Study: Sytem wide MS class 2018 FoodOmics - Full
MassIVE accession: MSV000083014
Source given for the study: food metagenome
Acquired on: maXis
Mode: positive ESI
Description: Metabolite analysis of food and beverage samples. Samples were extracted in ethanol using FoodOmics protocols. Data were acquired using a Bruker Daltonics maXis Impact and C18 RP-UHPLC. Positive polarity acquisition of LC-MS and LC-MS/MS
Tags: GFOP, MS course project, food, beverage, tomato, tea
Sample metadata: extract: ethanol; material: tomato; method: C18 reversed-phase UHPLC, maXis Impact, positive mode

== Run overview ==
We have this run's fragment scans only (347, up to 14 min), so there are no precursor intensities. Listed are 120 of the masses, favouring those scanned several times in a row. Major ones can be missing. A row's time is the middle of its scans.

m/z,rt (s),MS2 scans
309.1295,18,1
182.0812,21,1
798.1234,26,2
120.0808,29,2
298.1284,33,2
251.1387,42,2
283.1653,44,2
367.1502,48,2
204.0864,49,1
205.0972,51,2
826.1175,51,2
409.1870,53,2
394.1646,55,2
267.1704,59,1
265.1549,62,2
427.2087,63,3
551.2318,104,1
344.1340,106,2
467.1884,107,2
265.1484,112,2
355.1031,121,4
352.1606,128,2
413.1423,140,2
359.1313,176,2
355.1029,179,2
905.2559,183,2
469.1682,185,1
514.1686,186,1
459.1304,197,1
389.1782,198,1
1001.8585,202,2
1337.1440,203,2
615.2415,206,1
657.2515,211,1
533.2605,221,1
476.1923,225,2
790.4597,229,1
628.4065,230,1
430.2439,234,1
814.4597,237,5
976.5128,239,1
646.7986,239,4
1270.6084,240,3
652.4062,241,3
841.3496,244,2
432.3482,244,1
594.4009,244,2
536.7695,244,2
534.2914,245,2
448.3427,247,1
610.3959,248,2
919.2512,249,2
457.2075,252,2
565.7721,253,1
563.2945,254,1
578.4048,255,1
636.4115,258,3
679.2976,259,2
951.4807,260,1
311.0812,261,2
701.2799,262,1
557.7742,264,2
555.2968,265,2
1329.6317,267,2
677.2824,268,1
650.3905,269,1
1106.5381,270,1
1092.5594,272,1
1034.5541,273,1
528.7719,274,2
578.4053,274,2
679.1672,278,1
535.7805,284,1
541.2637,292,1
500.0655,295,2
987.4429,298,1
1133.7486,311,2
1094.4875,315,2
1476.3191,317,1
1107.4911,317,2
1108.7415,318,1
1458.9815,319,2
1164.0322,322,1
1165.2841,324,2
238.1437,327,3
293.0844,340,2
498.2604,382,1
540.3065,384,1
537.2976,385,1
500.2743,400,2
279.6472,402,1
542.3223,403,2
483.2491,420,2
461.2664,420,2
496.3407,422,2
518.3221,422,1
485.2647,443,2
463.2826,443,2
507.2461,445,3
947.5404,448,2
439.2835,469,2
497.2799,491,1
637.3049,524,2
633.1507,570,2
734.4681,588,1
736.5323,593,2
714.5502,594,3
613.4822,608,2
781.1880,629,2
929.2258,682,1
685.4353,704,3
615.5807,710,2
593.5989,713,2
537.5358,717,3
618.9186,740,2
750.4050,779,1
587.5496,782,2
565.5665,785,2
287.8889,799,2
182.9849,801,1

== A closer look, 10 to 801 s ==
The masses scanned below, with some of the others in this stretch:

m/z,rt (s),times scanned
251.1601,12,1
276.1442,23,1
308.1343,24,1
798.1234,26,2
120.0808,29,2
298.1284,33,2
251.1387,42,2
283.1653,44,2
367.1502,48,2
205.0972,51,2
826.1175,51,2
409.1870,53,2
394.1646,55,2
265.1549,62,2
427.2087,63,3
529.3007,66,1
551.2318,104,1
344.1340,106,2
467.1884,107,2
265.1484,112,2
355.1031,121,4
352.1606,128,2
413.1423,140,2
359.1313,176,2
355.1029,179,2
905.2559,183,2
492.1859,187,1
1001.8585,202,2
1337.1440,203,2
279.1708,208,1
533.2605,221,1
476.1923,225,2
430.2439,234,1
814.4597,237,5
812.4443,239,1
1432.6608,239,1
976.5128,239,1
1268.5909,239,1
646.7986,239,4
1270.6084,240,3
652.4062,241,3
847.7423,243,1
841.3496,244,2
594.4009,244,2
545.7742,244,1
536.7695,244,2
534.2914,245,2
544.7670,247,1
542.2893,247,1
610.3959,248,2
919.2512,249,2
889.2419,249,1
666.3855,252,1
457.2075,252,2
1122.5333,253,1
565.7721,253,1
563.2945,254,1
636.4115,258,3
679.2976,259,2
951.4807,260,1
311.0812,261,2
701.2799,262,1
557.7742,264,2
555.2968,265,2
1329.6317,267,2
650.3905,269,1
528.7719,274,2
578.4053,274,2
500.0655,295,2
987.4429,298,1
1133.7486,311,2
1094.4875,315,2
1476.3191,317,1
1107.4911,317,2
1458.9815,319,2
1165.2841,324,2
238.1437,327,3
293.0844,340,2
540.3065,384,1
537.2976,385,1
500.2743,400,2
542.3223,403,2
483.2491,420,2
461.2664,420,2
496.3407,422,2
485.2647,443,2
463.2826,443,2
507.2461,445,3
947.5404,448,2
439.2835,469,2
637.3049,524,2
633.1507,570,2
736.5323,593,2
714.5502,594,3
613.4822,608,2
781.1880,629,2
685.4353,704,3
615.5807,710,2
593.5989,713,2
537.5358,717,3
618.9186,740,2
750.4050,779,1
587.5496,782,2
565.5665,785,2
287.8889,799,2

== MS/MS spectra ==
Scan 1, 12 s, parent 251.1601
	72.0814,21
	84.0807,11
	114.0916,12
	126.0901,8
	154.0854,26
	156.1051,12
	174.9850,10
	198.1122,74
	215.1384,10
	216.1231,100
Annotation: Likely formula C10H22N2O5 ([M+H]+, ion C10H23N2O5+).
Ranked candidates for C10H22N2O5 [M+H]+: 0.10 NCCCCNCC(=O)C(O)C(O)C(O)CO (in silico); 0.06 NCCCCNCC1(O)OCC(O)C(O)C1O (in silico); 0.04 NCCCCNC(C=O)C(O)C(O)C(O)CO (in silico); 0.80 none of these
Peak formulas, by exact mass: 72.0814 C4H10N+ (C6H13NO5 lost); 84.0807 C5H10N+ (C5H13NO5 lost); 114.0916 C6H12NO+ (C4H11NO4 lost); 154.0854 C8H12NO2+; 198.1122 C10H16NO3+ (2 H2O + NH3 lost); 215.1384 C10H19N2O3+ (2 H2O lost); 216.1231 C10H18NO4+ (H2O + NH3 lost)

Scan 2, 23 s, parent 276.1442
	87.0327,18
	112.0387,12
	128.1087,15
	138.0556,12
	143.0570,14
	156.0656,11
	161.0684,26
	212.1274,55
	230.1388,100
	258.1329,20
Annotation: Ion formula C12H22NO6+; adduct and structure open. Class: Carboxylic acids and derivatives.
Peak formulas, by exact mass: 112.0387 C5H6NO2+ (C7H16O4 lost); 138.0556 C7H8NO2+; 156.0656 C7H10NO3+ (C5H12O3 lost); 212.1274 C11H18NO3+ (CH2O2 + H2O lost); 230.1388 C11H20NO4+ (CH2O2 lost); 258.1329 C12H20NO5+ (H2O lost)

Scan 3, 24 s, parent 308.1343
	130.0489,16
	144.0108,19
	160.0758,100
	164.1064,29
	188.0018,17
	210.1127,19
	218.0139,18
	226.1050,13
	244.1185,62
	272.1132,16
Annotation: Ion formula C12H22NO8+; adduct and structure open.
Peak formulas, by exact mass: 130.0489 C5H8NO3+ (C7H14O5 lost); 160.0758 C10H10NO+; 164.1064 C10H14NO+; 210.1127 C11H16NO3+; 244.1185 C11H18NO5+ (CH2O2 + H2O lost); 272.1132 C12H18NO6+ (2 H2O lost)

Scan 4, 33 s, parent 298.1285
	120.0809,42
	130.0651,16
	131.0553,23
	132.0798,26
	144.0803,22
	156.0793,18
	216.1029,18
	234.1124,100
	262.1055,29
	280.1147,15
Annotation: Likely formula C14H19NO6 ([M+H]+, ion C14H20NO6+). Class: Carboxylic acids and derivatives.
Ranked candidates for C14H19NO6 [M+H]+: 0.28 O=C(O)C(Cc1ccccc1)NCC1(O)OCC(O)C1O; 0.05 O=CC(NC(Cc1ccccc1)C(=O)O)C(O)C(O)CO (in silico); 0.03 O=C(O)C(Cc1ccccc1)N=CC(O)C(O)C(O)CO (in silico); 0.64 none of these
Peak formulas, by exact mass: 120.0809 C8H10N+ (C6H10O6 lost); 130.0651 C9H8N+ (C5H12O6 lost); 132.0798 C9H10N+ (C5H10O6 lost); 144.0803 C10H10N+ (C4H10O6 lost); 216.1029 C13H14NO2+; 234.1124 C13H16NO3+ (CH2O2 + H2O lost)

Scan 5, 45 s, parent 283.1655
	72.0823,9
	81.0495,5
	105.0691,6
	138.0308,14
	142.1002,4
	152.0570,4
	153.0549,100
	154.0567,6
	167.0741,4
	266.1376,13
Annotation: Likely formula C14H22N2O4 ([M+H]+, ion C14H23N2O4+). Class: Phenols.
Ranked candidates for C14H22N2O4 [M+H]+: 0.14 COc1c(O)ccc(CCC(=O)NCCCCN)c1O (in silico); 0.86 none of these
Peak formulas, by exact mass: 105.0691 C8H9+ (C6H14N2O4 lost); 138.0308 C7H6O3+•; 153.0549 C8H9O3+ (C6H14N2O lost)

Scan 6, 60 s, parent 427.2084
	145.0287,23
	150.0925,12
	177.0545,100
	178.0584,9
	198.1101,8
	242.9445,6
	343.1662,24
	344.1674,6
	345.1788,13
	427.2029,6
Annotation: Likely formula C20H30N2O8 ([M+H]+, ion C20H31N2O8+). Class: Cinnamic acids and derivatives.
Ranked candidates for C20H30N2O8 [M+H]+: 0.21 COc1cc(C=CC(=O)NCCCCNCC(=O)C(O)C(O)C(O)CO)ccc1O (in silico); 0.79 none of these
Peak formulas, by exact mass: 145.0287 C9H5O2+; 177.0545 C10H9O3+; 343.1662 C19H23N2O4+; 345.1788 C16H27NO7+•; 427.2029 C20H31N2O8+ (precursor)

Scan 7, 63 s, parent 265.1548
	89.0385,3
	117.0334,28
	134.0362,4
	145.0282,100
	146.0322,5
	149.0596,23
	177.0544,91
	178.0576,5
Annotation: [M+H]+ of Feruloylputrescine (C14H20N2O3); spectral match. COc1cc(C=CC(=O)NCCCCN)ccc1O. (Phenylpropanoids and polyketides > Cinnamic acids and derivatives).
Peak formulas, by exact mass: 89.0385 C7H5+ (C7H16N2O3 lost); 117.0334 C8H5O+ (C6H16N2O2 lost); 145.0282 C9H5O2+; 149.0596 C9H9O2+ from *C=Cc1ccc(O)c(OC)c1; 177.0544 C10H9O3+ feruloyl acylium

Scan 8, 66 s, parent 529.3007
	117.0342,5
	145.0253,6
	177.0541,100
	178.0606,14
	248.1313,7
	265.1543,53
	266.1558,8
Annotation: Appears at about the same time as scan 7, and together they fit one molecule, C14H20N2O3, as [M+H]+ there and [2M+H]+ here. So this ion is probably C28H41N4O6+.
Peak formulas, by exact mass: 117.0342 C8H5O+; 145.0253 C4H5N2O4+; 177.0541 C10H9O3+; 178.0606 C8H8N3O2+; 265.1543 C14H21N2O3+

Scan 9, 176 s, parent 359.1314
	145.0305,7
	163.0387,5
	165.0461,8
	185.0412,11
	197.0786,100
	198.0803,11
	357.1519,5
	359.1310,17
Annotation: Likely formula C14H24O9 ([M+Na]+, ion C14H24NaO9+).
Peak formulas, by exact mass: 163.0387 C9H7O3+; 185.0412 C6H10NaO5+ (C8H14O4 lost); 197.0786 C8H14NaO4+ (C6H10O5 lost); 359.1310 C14H24NaO9+ (precursor)

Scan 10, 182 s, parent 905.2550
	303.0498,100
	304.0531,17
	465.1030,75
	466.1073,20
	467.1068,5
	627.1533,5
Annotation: Likely formula C38H48O25 ([M+H]+, ion C38H49O25+). Class: Flavonoids.
Peak formulas, by exact mass: 303.0498 C15H11O7+; 465.1030 C21H21O12+; 627.1533 C27H31O17+

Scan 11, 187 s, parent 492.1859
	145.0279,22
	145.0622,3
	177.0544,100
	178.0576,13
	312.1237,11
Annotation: Likely formula C24H29NO10 ([M+H]+, ion C24H30NO10+).
Peak formulas, by exact mass: 145.0279 C9H5O2+; 177.0544 C10H9O3+; 312.1237 C18H18NO4+ (C6H12O6 lost)

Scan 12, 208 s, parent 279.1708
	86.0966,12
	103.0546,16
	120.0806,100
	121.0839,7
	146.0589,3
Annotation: Likely formula C15H22N2O3 ([M+H]+, ion C15H23N2O3+). Class: Carboxylic acids and derivatives.
Ranked candidates for C15H22N2O3 [M+H]+: 0.13 H-Phe-Leu-OH, CC(C)CC(NC(=O)C(N)Cc1ccccc1)C(=O)O; 0.04 H-Ile-Phe, CCC(C)C(N)C(=O)NC(Cc1ccccc1)C(=O)O; 0.04 Phenylalanylisoleucine, CCC(C)C(NC(=O)C(N)Cc1ccccc1)C(=O)O; 0.79 none of these
Peak formulas, by exact mass: 86.0966 C5H12N+ (C10H11NO3 lost); 103.0546 C8H7+ (C7H16N2O3 lost); 120.0806 C8H10N+ (C7H13NO3 lost)

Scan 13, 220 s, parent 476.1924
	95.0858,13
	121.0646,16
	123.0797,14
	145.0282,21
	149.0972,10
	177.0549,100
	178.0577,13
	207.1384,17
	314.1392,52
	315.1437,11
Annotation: Likely formula C24H29NO9 ([M+H]+, ion C24H30NO9+). Class: Organooxygen compounds.
Ranked candidates for C24H29NO9 [M+H]+: 0.47 COc1cc(C=CC(=O)NCCc2ccc(O)cc2)ccc1OC1OC(CO)C(O)C(O)C1O; 0.30 N-feruloyl tyramine-4-O-glucoside, COc1cc(C=CC(=O)NCCc2ccc(OC3OC(CO)C(O)C(O)C3O)cc2)ccc1O; 0.23 none of these
Peak formulas, by exact mass: 95.0858 C7H11+; 121.0646 C8H9O+; 123.0797 C8H11O+; 145.0282 C9H5O2+; 177.0549 C10H9O3+; 207.1384 C13H19O2+; 314.1392 C18H20NO4+ (C6H10O5 lost)

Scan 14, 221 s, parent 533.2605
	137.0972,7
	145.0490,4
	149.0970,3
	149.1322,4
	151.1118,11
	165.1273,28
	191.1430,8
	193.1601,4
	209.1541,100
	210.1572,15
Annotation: Ion formula C25H41O12+; adduct and structure open. Class: Fatty Acyls.
Peak formulas, by exact mass: 145.0490 C6H9O4+; 149.1322 C11H17+; 151.1118 C10H15O+; 165.1273 C11H17O+; 191.1430 C13H19O+; 209.1541 C13H21O2+

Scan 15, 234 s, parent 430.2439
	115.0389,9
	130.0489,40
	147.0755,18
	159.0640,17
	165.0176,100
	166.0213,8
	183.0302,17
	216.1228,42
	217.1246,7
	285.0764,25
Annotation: [M+H]+ of C21H35NO8, probably COC(=O)CCC(=O)OCCN1C(C)(C)CC(OC(=O)CCC(=O)OC)CC1(C)C. A better scan would help confirm this.
Ranked candidates for C21H35NO8 [M+H]+: 0.73 COC(=O)CCC(=O)OCCN1C(C)(C)CC(OC(=O)CCC(=O)OC)CC1(C)C; 0.27 none of these
Peak formulas, by exact mass: 115.0389 C5H7O3+ from *C(=O)CCC(=O)OC; 130.0489 C5H8NO3+; 165.0176 C8H5O4+; 216.1228 C10H18NO4+

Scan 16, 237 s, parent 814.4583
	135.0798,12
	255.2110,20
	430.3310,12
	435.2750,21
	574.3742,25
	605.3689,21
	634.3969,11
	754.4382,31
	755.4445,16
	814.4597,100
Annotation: Losses from the precursor: C2H4O2 to 754.4382.

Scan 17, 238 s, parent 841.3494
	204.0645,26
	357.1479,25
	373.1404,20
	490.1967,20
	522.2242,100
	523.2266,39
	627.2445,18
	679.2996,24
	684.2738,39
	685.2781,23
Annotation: Likely formula C41H52N4O15 ([M+H]+, ion C41H53N4O15+). Class: Tetrapyrroles and derivatives.
Ranked candidates for C41H52N4O15 [M+H]+: 0.50 COC(=O)C1C(=O)c2c([nH]c(Cc3[nH]c(C=O)c(C)c3CCOC3OC(CO)C(O)C(O)C3O)c2C)C1c1[nH]c(CC2NC(=O)C(C(O)CO)=C2C)c(C)c1CCC(=O)O; 0.03 COC(=O)C1C(=O)c2c([nH]c(Cc3[nH]c(C=O)c(C)c3CCO)c2C)C1c1[nH]c(CC2NC(=O)C(C(O)CO)=C2C)c(C)c1CCC(=O)OC1OC(CO)C(O)C(O)C1O (in silico); 0.47 none of these
Peak formulas, by exact mass: 204.0645 C9H8N4O2+•; 357.1479 C24H21O3+; 373.1404 C19H21N2O6+; 490.1967 C27H28N3O6+; 522.2242 C28H32N3O7+; 627.2445 C33H39O12+; 685.2781 C38H41N2O10+

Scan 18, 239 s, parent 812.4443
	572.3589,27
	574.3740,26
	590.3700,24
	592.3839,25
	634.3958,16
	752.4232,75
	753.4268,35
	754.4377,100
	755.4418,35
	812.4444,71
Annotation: Losses from the precursor: C2H4O2 to 752.4232.

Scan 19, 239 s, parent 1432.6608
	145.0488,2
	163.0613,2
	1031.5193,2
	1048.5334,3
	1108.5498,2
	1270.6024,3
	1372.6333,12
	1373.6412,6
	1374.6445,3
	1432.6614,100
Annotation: No annotation.

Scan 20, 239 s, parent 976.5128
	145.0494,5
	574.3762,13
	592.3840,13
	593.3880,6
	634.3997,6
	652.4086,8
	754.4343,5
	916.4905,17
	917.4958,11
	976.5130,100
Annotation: Losses from the precursor: C2H4O2 to 916.4905, C12H20O10 to 652.4086.

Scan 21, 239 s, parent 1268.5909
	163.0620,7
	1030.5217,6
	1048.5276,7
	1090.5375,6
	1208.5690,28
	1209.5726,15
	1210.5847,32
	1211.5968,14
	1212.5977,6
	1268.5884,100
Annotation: Tentatively CC(=O)OC1CC(COC2OC(CO)C(O)C(O)C2O)CNC12OC1CC3C4CCC5CC(OC6OC(CO)C(OC7OC(CO)C(OC8OC=C(O)C(O)C8O)C(O)C7OC7OC(CO)C(O)C(O)C7O)C(O)C6O)CCC5(C)C4CCC3(C)C1C2C or a related isomer (C58H93NO29, [M+H]+).
Peak formulas, by exact mass: 163.0620 C9H9NO2+•; 1030.5217 C50H80NO21+; 1048.5276 C47H84O25+•; 1208.5690 C56H90NO27+ (C2H4O2 lost); 1209.5726 C56H91NO27+•; 1210.5847 C56H92NO27+ (C2H2O2 lost); 1211.5968 C56H93NO27+•; 1268.5884 C58H94NO29+ (precursor)

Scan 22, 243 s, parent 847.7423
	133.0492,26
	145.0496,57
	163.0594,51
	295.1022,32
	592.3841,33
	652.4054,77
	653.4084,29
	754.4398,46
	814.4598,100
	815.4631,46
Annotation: Low-mass fragments fit 145.0496 C6H9O4+.

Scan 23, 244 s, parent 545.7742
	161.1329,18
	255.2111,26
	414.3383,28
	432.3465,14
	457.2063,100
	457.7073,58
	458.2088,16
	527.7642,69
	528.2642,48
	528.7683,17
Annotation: Losses from the precursor: H2O to 527.7642. Low-mass fragments fit 161.1329 C12H17+.

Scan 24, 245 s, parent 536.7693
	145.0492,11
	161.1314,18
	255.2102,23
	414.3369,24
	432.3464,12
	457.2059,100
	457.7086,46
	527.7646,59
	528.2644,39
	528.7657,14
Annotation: Unknown.

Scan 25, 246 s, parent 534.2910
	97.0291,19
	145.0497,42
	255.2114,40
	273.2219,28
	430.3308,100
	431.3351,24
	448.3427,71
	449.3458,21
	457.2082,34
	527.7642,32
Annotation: Low-mass fragments fit 145.0497 C6H9O4+.

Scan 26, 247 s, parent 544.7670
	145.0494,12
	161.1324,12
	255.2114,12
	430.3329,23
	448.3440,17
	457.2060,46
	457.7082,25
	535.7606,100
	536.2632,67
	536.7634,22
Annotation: Low-mass fragments fit 161.1324 C12H17+.

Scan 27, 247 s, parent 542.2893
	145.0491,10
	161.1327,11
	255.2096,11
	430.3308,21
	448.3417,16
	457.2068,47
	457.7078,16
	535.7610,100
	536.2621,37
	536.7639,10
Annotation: Low-mass fragments fit 161.1327 C12H17+.

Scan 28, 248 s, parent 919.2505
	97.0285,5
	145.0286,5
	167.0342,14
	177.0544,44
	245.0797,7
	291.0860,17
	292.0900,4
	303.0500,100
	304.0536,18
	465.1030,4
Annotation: Ion formula C42H47O23+; adduct and structure open. Class: Flavonoids.
Peak formulas, by exact mass: 97.0285 C5H5O2+; 145.0286 C9H5O2+; 167.0342 C8H7O4+; 177.0544 C10H9O3+; 291.0860 C15H15O6+; 303.0500 C15H11O7+

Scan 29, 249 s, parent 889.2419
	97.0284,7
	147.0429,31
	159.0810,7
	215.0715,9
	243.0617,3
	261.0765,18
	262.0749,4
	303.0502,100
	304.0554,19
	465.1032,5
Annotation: Ion formula C41H45O22+; adduct and structure open. Class: Flavonoids.
Peak formulas, by exact mass: 97.0284 C5H5O2+; 159.0810 C11H11O+; 261.0765 C14H13O5+; 303.0502 C15H11O7+; 465.1032 C21H21O12+

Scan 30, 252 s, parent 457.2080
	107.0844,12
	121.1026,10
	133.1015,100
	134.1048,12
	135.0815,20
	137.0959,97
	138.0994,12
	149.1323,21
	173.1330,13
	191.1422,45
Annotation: Likely formula C22H32O10 ([M+H]+, ion C22H33O10+). Class: Fatty Acyls.
Ranked candidates for C22H32O10 [M+H]+: 0.19 CC1=CC(=O)CC(C)(C)C1C=CC(C)OC1OC(COC(=O)CC(=O)O)C(O)C(O)C1O (in silico); 0.81 none of these
Peak formulas, by exact mass: 133.1015 C10H13+; 137.0959 C9H13O+; 149.1323 C11H17+; 173.1330 C13H17+; 191.1422 C13H19O+

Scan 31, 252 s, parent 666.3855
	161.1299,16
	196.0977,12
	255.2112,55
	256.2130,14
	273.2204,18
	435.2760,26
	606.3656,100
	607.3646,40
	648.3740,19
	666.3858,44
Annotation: Ion formula probably C35H56NO11+.
Ranked candidates for C35H55NO11 [M+H]+: 0.11 CC(=O)OC1CC(C(=O)O)CNC12OC1CC3C4CCC5CC(OC6OC(CO)C(O)C(O)C6O)CCC5(C)C4CCC3(C)C1C2C (in silico); 0.89 none of these
Peak formulas, by exact mass: 196.0977 C10H14NO3+; 255.2112 C19H27+; 273.2204 C19H29O+; 435.2760 C25H39O6+; 606.3656 C33H52NO9+ (C2H4O2 lost); 648.3740 C35H54NO10+ (H2O lost); 666.3858 C35H56NO11+ (precursor)

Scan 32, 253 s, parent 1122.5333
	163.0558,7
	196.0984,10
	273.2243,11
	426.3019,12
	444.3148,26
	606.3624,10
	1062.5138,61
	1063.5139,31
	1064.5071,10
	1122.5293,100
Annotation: Ion formula probably C52H84NO25+.

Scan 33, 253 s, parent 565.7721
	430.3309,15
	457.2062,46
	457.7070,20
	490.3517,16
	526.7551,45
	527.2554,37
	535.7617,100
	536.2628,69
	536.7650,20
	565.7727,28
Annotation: Losses from the precursor: CH2O to 535.7617.

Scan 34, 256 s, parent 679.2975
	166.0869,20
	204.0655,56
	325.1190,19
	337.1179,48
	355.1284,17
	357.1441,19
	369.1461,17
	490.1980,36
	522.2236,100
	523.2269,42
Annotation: Tentatively Hv-NCC-1, COC(=O)C1C(=O)c2c([nH]c(Cc3[nH]c(C=O)c(C)c3CCO)c2C)C1c1[nH]c(CC2NC(=O)C(C(O)CO)=C2C)c(C)c1CCC(=O)O (C35H42N4O10, [M+H]+). Class: Tetrapyrroles and derivatives.
Ranked candidates for C35H42N4O10 [M+H]+: 0.66 Hv-NCC-1, COC(=O)C1C(=O)c2c([nH]c(Cc3[nH]c(C=O)c(C)c3CCO)c2C)C1c1[nH]c(CC2NC(=O)C(C(O)CO)=C2C)c(C)c1CCC(=O)O; 0.34 none of these
Peak formulas, by exact mass: 166.0869 C9H12NO2+; 204.0655 C11H10NO3+; 325.1190 C18H17N2O4+; 337.1179 C19H17N2O4+; 355.1284 C19H19N2O5+; 357.1441 C19H21N2O5+; 369.1461 C20H21N2O5+; 490.1980 C27H28N3O6+ (C8H15NO4 lost); 522.2236 C28H32N3O7+ (C7H11NO3 lost)

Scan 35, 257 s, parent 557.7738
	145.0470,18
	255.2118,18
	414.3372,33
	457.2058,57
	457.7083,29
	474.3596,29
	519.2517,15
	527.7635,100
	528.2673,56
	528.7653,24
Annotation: Losses from the precursor: CH2O to 527.7635.

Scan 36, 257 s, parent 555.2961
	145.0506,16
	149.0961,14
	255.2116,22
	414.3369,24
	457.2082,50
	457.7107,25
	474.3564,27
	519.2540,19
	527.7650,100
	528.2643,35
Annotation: Low-mass fragments fit 149.0961 C10H13O+.

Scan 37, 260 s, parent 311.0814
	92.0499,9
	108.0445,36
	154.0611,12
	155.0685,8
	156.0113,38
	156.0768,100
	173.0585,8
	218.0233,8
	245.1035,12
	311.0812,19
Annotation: [M+H]+ of C12H14N4O4S, probably Sulfadimethoxine, COc1cc(NS(=O)(=O)c2ccc(N)cc2)nc(OC)n1. Class: Benzene and substituted derivatives.
Ranked candidates for C12H14N4O4S [M+H]+: 0.79 Sulfadimethoxine, COc1cc(NS(=O)(=O)c2ccc(N)cc2)nc(OC)n1; 0.09 sulphamoprine, COc1cc(OC)nc(NS(=O)(=O)c2ccc(N)cc2)n1; 0.05 Sulfadoxine, COc1ncnc(NS(=O)(=O)c2ccc(N)cc2)c1OC; 0.07 none of these
Peak formulas, by exact mass: 92.0499 C6H6N+ from *c1ccc(N)cc1; 108.0445 C6H6NO+; 154.0611 C6H8N3O2+ from *Nc1cc(OC)nc(OC)n1; 156.0113 C6H6NO2S+ from *S(=O)(=O)c1ccc(N)cc1; 156.0768 C6H10N3O2+ from *Nc1cc(OC)nc(OC)n1; 218.0233 C6H8N3O4S+ from *S(=O)(=O)Nc1cc(OC)nc(OC)n1; 245.1035 C12H13N4O2+ (H2O2S lost); 311.0812 C12H15N4O4S+ (precursor)

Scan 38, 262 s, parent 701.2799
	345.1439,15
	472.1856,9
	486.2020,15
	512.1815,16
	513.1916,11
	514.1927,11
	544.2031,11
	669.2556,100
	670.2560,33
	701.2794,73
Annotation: Elutes with scan 34, and together they fit one molecule, C35H42N4O10, as [M+H]+ there and [M+Na]+ here. [M+Na]+ of C35H42N4O10, probably Hv-NCC-1, COC(=O)C1C(=O)c2c([nH]c(Cc3[nH]c(C=O)c(C)c3CCO)c2C)C1c1[nH]c(CC2NC(=O)C(C(O)CO)=C2C)c(C)c1CCC(=O)O. Class: Tetrapyrroles and derivatives.
Ranked candidates for C35H42N4O10 [M+Na]+: 0.71 Hv-NCC-1, COC(=O)C1C(=O)c2c([nH]c(Cc3[nH]c(C=O)c(C)c3CCO)c2C)C1c1[nH]c(CC2NC(=O)C(C(O)CO)=C2C)c(C)c1CCC(=O)O; 0.29 none of these
Peak formulas, by exact mass: 345.1439 C18H21N2O5+; 669.2556 C34H38N4NaO9+ (CH4O lost); 701.2794 C35H42N4NaO10+ (precursor)

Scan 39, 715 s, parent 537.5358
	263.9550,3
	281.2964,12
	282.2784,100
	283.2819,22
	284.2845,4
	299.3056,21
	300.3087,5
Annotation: Tentatively N-[2-(hexadecanoylamino)ethyl]hexadecanamide, CCCCCCCCCCCCCCCC(=O)NCCNC(=O)CCCCCCCCCCCCCCC or a related isomer (C34H68N2O2, [M+H]+). Class: Fatty Acyls.
Peak formulas, by exact mass: 282.2784 C18H36NO+; 299.3056 C18H39N2O+

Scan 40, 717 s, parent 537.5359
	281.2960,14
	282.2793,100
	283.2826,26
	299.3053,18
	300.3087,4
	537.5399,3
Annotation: Tentatively N-[2-(hexadecanoylamino)ethyl]hexadecanamide, CCCCCCCCCCCCCCCC(=O)NCCNC(=O)CCCCCCCCCCCCCCC or a related isomer (C34H68N2O2, [M+H]+). Class: Fatty Acyls.
Peak formulas, by exact mass: 281.2960 C18H37N2+; 282.2793 C18H36NO+; 299.3053 C18H39N2O+; 537.5399 C34H69N2O2+ (precursor)

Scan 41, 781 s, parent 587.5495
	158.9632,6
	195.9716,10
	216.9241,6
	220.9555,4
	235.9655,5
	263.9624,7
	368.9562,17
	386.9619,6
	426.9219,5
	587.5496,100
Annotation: Reads as inorganic or metal-containing ion.

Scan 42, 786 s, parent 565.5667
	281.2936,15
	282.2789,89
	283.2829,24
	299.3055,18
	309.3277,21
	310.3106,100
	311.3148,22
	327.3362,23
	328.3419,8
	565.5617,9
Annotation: Likely N-[2-(hexadecanoylamino)ethyl]octadecanamide, CCCCCCCCCCCCCCCCCC(=O)NCCNC(=O)CCCCCCCCCCCCCCC or a close isomer (C36H72N2O2, [M+H]+). Class: Fatty Acyls.
Peak formulas, by exact mass: 282.2789 C18H36NO+; 299.3055 C18H39N2O+; 309.3277 C20H41N2+; 310.3106 C20H40NO+; 327.3362 C20H43N2O+; 565.5617 C36H73N2O2+ (precursor)

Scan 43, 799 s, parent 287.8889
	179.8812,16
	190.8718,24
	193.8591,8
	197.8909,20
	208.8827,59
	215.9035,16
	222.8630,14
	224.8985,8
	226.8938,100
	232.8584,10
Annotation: Reads as inorganic or metal-containing ion.

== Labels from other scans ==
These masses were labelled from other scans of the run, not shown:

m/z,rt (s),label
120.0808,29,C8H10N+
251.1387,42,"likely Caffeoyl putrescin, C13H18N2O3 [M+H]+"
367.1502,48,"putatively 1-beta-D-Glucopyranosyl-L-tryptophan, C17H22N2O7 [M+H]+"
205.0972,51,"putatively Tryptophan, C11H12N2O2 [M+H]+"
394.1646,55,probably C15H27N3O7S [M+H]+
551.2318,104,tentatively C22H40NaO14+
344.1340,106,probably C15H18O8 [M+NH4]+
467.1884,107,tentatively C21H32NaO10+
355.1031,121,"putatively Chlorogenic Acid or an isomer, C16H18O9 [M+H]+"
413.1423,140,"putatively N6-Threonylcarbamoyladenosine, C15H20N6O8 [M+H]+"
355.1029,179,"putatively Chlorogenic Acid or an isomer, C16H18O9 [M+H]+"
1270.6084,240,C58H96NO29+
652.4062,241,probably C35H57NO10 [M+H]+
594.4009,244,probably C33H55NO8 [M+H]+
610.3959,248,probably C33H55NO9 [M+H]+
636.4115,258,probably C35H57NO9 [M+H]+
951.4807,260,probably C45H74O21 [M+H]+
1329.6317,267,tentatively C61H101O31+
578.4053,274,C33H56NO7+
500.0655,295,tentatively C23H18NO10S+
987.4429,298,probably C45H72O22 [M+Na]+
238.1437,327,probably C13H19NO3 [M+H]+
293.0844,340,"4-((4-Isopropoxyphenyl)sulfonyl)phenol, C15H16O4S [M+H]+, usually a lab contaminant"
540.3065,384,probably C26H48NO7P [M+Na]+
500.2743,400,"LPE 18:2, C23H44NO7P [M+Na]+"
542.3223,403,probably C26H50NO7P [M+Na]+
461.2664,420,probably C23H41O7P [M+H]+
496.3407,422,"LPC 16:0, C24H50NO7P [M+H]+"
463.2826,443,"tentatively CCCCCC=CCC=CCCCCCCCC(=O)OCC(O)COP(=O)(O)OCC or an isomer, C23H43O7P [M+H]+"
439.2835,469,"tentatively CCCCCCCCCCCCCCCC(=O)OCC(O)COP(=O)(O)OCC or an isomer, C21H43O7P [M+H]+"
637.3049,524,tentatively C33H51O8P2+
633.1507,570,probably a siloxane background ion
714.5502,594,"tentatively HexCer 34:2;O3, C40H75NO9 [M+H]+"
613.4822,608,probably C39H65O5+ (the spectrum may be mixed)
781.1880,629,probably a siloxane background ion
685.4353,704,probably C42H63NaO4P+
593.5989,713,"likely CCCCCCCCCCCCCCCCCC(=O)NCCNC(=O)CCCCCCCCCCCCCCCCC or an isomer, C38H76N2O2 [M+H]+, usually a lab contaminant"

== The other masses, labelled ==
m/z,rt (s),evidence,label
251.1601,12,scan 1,probably C10H22N2O5 [M+H]+
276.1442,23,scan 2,C12H22NO6+
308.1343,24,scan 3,C12H22NO8+
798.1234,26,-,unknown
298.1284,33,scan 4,probably C14H19NO6 [M+H]+
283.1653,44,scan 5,probably C14H22N2O4 [M+H]+
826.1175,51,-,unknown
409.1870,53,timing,probably [2M+H]+ of the molecule that gives 205.0972 (putatively Tryptophan)
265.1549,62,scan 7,"putatively Feruloylputrescine, C14H20N2O3 [M+H]+"
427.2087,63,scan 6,probably C20H30N2O8 [M+H]+
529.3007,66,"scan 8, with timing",probably [2M+H]+ of the molecule that gives 265.1549 (putatively Feruloylputrescine)
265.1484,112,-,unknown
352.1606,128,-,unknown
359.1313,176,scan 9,probably C14H24O9 [M+Na]+
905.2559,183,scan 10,probably C38H48O25 [M+H]+
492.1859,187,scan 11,probably C24H29NO10 [M+H]+
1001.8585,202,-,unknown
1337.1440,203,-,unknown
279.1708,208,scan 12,probably C15H22N2O3 [M+H]+
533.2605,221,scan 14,C25H41O12+
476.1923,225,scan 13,probably C24H29NO9 [M+H]+
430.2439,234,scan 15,"likely COC(=O)CCC(=O)OCCN1C(C)(C)CC(OC(=O)CCC(=O)OC)CC1(C)C, C21H35NO8 [M+H]+, usually a lab contaminant"
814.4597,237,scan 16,unknown
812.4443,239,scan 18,unknown
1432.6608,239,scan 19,unknown
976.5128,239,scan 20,unknown
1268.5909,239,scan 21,"tentatively CC(=O)OC1CC(COC2OC(CO)C(O)C(O)C2O)CNC12OC1CC3C4CCC5CC(OC6OC(CO)C(OC7OC(CO)C(OC8OC=C(O)C(O)C8O)C(O)C7OC7OC(CO)C(O)C(O)C7O)C(O)C6O)CCC5(C)C4CCC3(C)C1C2C or an isomer, C58H93NO29 [M+H]+"
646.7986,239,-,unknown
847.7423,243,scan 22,unknown
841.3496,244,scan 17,probably C41H52N4O15 [M+H]+
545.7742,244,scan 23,unknown
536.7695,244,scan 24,unknown
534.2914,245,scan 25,unknown
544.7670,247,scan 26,unknown
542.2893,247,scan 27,unknown
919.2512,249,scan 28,C42H47O23+
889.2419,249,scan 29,C41H45O22+
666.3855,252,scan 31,tentatively C35H56NO11+
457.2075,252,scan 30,probably C22H32O10 [M+H]+
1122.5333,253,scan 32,tentatively C52H84NO25+
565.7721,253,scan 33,unknown
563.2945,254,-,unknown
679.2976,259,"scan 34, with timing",probably [M+H]+ of the molecule that gives 701.2799 (likely Hv-NCC-1)
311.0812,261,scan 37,"likely Sulfadimethoxine, C12H14N4O4S [M+H]+, often an added standard"
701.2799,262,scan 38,"likely Hv-NCC-1, C35H42N4O10 [M+Na]+"
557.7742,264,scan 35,unknown
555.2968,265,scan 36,unknown
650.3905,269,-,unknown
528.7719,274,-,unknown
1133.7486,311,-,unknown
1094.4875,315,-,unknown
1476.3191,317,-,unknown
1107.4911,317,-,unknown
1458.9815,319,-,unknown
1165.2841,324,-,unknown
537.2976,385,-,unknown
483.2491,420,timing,probably [M+Na]+ of the molecule that gives 461.2664 (C23H41O7P)
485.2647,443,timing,probably [M+Na]+ of the molecule that gives 463.2826 (tentatively CCCCCC=CCC=CCCCCCCCC(=O)OCC(O)COP(=O)(O)OCC or an isomer)
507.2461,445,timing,probably [M+2Na-H]+ of the molecule that gives 463.2826 (tentatively CCCCCC=CCC=CCCCCCCCC(=O)OCC(O)COP(=O)(O)OCC or an isomer)
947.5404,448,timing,probably [2M+Na]+ of the molecule that gives 463.2826 (tentatively CCCCCC=CCC=CCCCCCCCC(=O)OCC(O)COP(=O)(O)OCC or an isomer)
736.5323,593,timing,probably [M+Na]+ of the molecule that gives 714.5502 (tentatively HexCer 34:2;O3)
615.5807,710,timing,"probably [M+Na]+ of the molecule that gives 593.5989 (C38H76N2O2), usually a lab contaminant"
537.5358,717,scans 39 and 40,"tentatively N-[2-(hexadecanoylamino)ethyl]hexadecanamide or an isomer, C34H68N2O2 [M+H]+, usually a lab contaminant"
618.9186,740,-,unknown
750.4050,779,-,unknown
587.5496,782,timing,"probably [M+Na]+ of the molecule that gives 565.5665 (likely N-[2-(hexadecanoylamino)ethyl]octadecanamide or an isomer), usually a lab contaminant"
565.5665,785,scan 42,"likely N-[2-(hexadecanoylamino)ethyl]octadecanamide or an isomer, C36H72N2O2 [M+H]+, usually a lab contaminant"
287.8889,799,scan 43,probably an inorganic or metal-containing ion

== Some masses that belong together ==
- At 51 s, 2 masses probably come from one molecule, putatively Tryptophan (C11H12N2O2): 205.0972 [M+H]+ and 409.1870 [2M+H]+.
- At 62 s, 2 masses probably come from one molecule, putatively Feruloylputrescine (C14H20N2O3): 265.1549 [M+H]+ and 529.3007 [2M+H]+.
- At 262 s, 2 masses probably come from one molecule, likely Hv-NCC-1 (C35H42N4O10): 701.2799 [M+Na]+ and 679.2976 [M+H]+.
- At 420 s, 2 masses probably come from one molecule, C23H41O7P: 461.2664 [M+H]+ and 483.2491 [M+Na]+.
- At 443 s, 4 masses probably come from one molecule, tentatively CCCCCC=CCC=CCCCCCCCC(=O)OCC(O)COP(=O)(O)OCC or an isomer (C23H43O7P): 463.2826 [M+H]+, 485.2647 [M+Na]+, 507.2461 [M+2Na-H]+ and 947.5404 [2M+Na]+.
- At 594 s, 2 masses probably come from one molecule, tentatively HexCer 34:2;O3 (C40H75NO9): 714.5502 [M+H]+ and 736.5323 [M+Na]+.
- At 713 s, 2 masses probably come from one molecule, likely CCCCCCCCCCCCCCCCCC(=O)NCCNC(=O)CCCCCCCCCCCCCCCCC or an isomer (C38H76N2O2), usually a lab contaminant: 593.5989 [M+H]+ and 615.5807 [M+Na]+.
- At 785 s, 2 masses probably come from one molecule, likely N-[2-(hexadecanoylamino)ethyl]octadecanamide or an isomer (C36H72N2O2), usually a lab contaminant: 565.5665 [M+H]+ and 587.5496 [M+Na]+.